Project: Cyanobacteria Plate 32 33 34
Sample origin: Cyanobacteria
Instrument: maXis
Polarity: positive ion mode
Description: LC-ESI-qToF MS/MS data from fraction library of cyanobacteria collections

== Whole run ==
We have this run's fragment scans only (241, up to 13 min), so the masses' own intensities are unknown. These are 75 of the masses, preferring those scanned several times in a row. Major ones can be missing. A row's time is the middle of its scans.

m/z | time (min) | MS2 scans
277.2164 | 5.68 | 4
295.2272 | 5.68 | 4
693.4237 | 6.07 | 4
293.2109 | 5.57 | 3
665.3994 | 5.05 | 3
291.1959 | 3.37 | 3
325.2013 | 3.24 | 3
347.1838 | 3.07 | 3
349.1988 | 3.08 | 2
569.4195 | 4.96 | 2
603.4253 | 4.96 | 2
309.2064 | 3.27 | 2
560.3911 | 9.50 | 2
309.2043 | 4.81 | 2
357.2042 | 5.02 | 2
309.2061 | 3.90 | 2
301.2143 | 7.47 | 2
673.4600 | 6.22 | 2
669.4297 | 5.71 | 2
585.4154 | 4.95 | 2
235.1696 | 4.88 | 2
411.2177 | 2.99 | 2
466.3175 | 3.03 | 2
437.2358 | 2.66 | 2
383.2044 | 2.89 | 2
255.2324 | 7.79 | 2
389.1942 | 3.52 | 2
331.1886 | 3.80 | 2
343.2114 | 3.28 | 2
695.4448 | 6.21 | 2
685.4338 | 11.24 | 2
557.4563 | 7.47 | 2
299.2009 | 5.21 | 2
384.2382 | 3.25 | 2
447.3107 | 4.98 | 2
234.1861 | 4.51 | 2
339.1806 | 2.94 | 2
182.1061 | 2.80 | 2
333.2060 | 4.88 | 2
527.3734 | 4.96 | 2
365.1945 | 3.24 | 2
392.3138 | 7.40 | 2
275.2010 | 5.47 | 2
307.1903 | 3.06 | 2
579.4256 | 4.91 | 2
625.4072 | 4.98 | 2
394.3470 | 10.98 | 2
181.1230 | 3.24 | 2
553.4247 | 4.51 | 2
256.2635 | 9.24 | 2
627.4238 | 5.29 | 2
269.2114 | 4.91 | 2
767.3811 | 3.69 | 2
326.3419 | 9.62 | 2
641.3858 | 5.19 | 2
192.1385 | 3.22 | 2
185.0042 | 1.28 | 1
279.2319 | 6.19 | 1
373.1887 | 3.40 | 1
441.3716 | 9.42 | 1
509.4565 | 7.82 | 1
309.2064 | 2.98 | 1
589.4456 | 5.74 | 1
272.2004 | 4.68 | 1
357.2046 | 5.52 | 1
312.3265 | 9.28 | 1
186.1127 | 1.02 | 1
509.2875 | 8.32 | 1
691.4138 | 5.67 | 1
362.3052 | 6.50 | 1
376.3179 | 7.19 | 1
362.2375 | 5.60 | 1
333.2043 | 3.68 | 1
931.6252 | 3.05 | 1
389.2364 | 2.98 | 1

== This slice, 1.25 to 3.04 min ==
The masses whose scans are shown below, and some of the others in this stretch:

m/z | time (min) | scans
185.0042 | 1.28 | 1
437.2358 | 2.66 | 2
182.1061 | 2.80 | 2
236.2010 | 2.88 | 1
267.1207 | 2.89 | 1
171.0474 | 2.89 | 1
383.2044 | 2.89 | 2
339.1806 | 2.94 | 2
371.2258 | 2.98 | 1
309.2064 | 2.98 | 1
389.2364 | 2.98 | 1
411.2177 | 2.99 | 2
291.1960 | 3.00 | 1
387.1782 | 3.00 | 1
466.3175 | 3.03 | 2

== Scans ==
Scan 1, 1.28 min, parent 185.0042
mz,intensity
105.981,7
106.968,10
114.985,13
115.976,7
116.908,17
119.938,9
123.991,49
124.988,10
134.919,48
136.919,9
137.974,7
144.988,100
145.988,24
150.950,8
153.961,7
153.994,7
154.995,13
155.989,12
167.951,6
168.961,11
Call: Reads as inorganic or metal-containing ion.

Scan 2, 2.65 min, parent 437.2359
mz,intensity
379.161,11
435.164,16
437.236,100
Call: The ion is C18H38NaO10+. This ion alone may not settle the call.

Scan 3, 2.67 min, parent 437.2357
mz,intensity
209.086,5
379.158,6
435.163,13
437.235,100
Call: The ion is C18H38NaO10+. This ion alone may not settle the call.

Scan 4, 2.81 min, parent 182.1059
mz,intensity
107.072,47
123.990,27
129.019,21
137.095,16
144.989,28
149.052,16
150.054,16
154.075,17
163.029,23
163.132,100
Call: Losses from the precursor: C2H4 to 154.075.

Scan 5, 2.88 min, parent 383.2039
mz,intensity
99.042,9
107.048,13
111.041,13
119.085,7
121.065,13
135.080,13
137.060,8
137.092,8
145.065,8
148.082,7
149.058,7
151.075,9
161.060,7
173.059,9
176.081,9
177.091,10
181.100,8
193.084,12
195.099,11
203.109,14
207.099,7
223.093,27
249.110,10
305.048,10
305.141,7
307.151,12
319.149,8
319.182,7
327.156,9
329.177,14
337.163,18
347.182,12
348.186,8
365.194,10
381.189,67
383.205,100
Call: Losses from the precursor: H2O to 365.194, 2 H2O to 347.182, C2H6O to 337.163. Low-mass fragments fit 119.085 C9H11+. Candidate ion formulas, none certain: C18H32NaO7+ 0.19.

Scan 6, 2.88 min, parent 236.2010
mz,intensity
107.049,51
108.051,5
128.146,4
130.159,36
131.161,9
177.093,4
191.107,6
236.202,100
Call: Likely formula C15H25NO ([M+H]+, ion C15H26NO+).
Assigned peaks: 107.049 C7H7O+ (C8H19N lost); 130.159 C8H20N+ (C7H6O lost); 236.202 precursor
Ranked candidates for C15H25NO [M+H]+: 2-[(dibutylamino)methyl]phenol, CCCCN(CCCC)Cc1ccccc1O, p=18%; 2-[(octylamino)methyl]phenol, CCCCCCCCNCc1ccccc1O, p=7%; 4-[(octylamino)methyl]phenol, CCCCCCCCNCc1ccc(O)cc1, p=4%; 2-[[bis(2-methylpropyl)amino]methyl]phenol, CC(C)CN(Cc1ccccc1O)CC(C)C, p=4%; 2-[(2-ethylhexylamino)methyl]phenol, CCCCC(CC)CNCc1ccccc1O, p=3%; something else, p=64%

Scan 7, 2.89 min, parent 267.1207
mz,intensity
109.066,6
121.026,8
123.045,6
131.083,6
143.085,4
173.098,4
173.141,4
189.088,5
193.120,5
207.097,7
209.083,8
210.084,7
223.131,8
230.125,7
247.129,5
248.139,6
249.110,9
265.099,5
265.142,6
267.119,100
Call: Best ion formula, uncertain: C12H20NaO5+. This scan alone may not settle the call.

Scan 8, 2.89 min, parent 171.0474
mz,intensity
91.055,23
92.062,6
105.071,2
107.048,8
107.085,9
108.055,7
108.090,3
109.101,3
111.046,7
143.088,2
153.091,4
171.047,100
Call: Best ion formula, uncertain: C8H11O2S+. This spectrum alone may not be enough to confirm it.
Assigned peaks: 91.055 C7H7+ (CH4O2S lost); 92.062 C7H8+•; 107.048 C7H7O+ (CH4OS lost); 107.085 C8H11+ (O2S lost); 171.047 precursor
Ranked candidates for C8H10O2S [M+H]+: methyl p-tolyl sulfone, Cc1ccc(S(C)(=O)=O)cc1, p=25%; 1-methyl-2-methylsulfonylbenzene, Cc1ccccc1S(C)(=O)=O, p=5%; something else, p=70%

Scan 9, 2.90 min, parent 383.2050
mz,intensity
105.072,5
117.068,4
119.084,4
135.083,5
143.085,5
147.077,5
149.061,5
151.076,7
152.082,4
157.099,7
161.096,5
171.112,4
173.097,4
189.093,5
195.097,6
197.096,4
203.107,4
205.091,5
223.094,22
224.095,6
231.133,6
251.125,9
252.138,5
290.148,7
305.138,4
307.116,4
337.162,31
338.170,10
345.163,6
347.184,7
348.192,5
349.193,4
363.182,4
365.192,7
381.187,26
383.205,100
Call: Losses from the precursor: H2O to 365.192, 2 H2O to 347.184, C2H6O to 337.162. Low-mass fragments fit 143.085 C11H11+.

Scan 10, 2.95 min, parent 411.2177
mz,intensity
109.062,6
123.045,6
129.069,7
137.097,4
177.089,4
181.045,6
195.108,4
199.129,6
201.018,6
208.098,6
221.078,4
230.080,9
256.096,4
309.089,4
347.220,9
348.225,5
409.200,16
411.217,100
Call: Low-mass fragments fit 137.097 C9H13O+, 123.045 C7H7O2+.

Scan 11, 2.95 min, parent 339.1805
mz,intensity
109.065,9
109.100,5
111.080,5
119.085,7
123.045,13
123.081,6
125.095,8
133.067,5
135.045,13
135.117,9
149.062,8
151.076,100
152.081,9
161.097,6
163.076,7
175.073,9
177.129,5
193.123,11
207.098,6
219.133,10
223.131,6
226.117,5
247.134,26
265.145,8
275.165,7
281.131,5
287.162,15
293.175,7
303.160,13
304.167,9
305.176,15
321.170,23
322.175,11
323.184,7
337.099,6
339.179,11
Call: The ion is C18H27O6+.
Assigned peaks: 109.065 C7H9O+; 109.100 C8H13+; 111.080 C7H11O+; 119.085 C9H11+; 123.045 C7H7O2+; 123.081 C8H11O+; 125.095 C8H13O+; 135.045 C8H7O2+; 135.117 C10H15+; 151.076 C9H11O2+ (C9H16O4 lost); 163.076 C10H11O2+ (C8H16O4 lost); 193.123 C12H17O2+ (C6H10O4 lost); 247.134 C15H19O3+ (C3H8O3 lost); 275.165 C17H23O3+ (CH2O2 + H2O lost); 293.175 C17H25O4+ (CH2O2 lost); 303.160 C18H23O4+ (2 H2O lost); 321.170 C18H25O5+ (H2O lost); 339.179 precursor

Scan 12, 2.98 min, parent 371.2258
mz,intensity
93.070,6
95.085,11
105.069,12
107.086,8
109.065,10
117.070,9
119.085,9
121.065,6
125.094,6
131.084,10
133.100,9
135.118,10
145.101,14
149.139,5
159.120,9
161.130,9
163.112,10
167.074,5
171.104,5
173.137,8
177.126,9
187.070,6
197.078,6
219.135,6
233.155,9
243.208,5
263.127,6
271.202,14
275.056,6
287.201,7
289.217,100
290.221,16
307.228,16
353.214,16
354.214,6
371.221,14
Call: Best ion formula, uncertain: C20H35O4S+.
Assigned peaks: 93.070 C7H9+; 95.085 C7H11+; 105.069 C8H9+; 107.086 C8H11+; 109.065 C7H9O+; 117.070 C9H9+; 119.085 C9H11+; 121.065 C8H9O+; 133.100 C10H13+; 135.118 C10H15+; 145.101 C11H13+; 159.120 C9H19S+; 163.112 C11H15O+; 167.074 C6H15O3S+; 233.155 C15H21O2+; 287.201 C19H27O2+; 289.217 C19H29O2+; 307.228 C19H31O3+ (CH4OS lost); 353.214 C20H33O3S+ (H2O lost); 371.221 precursor

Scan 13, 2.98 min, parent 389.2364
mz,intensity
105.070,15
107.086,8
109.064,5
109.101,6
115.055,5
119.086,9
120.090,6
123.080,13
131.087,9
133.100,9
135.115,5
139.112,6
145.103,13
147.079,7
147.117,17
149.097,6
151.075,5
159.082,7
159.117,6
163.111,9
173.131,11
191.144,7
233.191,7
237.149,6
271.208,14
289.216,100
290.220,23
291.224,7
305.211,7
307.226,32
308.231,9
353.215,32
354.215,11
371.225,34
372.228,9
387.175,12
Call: Losses from the precursor: H2O to 371.225, 2 H2O to 353.215. Low-mass fragments fit 159.117 C12H15+, 147.117 C11H15+, 119.086 C9H11+, 109.101 C8H13+, 107.086 C8H11+, 105.070 C8H9+.

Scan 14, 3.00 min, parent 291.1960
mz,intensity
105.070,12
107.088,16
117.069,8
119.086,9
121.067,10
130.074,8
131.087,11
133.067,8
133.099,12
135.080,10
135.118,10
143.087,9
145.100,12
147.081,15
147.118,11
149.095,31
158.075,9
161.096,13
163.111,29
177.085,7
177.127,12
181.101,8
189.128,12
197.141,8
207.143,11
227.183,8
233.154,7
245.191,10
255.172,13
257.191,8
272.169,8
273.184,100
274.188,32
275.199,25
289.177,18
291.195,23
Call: The ion is C18H27O3+.
Assigned peaks: 105.070 C8H9+ (C10H18O3 lost); 117.069 C9H9+ (C9H18O3 lost); 119.086 C9H11+ (C9H16O3 lost); 135.080 C9H11O+ (C9H16O2 lost); 147.081 C10H11O+ (C8H16O2 lost); 149.095 C10H13O+ (C8H14O2 lost); 161.096 C11H13O+ (C7H14O2 lost); 163.111 C11H15O+ (C7H12O2 lost); 177.127 C12H17O+ (C6H10O2 lost); 189.128 C13H17O+ (C5H10O2 lost); 233.154 C15H21O2+ (C3H6O lost); 245.191 C17H25O+ (CH2O2 lost); 273.184 C18H25O2+ (H2O lost); 291.195 precursor
Ranked candidates for C18H26O3 [M+H]+: Ecklonialactone A, CCC1OC(=O)CCCCC=CCC=CC2C1CC1OC12, p=28%; CCC=CC=C1C(=O)C=CC1CCCCCCCC(=O)O, p=9%; something else, p=63%

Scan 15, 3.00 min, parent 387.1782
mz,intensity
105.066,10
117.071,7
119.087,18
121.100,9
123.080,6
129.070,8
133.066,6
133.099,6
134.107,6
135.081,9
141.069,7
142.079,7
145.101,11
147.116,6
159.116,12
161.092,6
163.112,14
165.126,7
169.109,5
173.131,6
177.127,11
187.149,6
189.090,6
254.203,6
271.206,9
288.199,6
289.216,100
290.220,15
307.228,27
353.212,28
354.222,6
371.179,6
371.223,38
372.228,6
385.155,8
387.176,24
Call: Best ion formula, uncertain: C20H28NaO6+. Some main peaks are unassigned, so the spectrum may be mixed.

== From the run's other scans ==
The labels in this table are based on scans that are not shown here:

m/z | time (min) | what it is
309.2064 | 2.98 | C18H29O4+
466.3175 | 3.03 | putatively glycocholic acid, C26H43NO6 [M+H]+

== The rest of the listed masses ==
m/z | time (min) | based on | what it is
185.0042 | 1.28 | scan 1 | probably an inorganic or metal-containing ion
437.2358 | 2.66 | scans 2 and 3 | probably C18H38NaO10+
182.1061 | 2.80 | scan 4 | unassigned
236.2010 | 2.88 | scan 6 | probably C15H25NO [M+H]+
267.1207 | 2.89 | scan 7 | tentatively C12H20NaO5+
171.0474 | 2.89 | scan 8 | tentatively C8H11O2S+
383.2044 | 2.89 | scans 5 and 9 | unassigned
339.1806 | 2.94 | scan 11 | C18H27O6+
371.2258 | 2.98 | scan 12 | tentatively C20H35O4S+
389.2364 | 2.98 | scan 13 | unassigned
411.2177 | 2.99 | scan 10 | unassigned
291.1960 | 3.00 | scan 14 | C18H27O3+
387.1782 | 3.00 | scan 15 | tentatively C20H28NaO6+ (the spectrum may be mixed)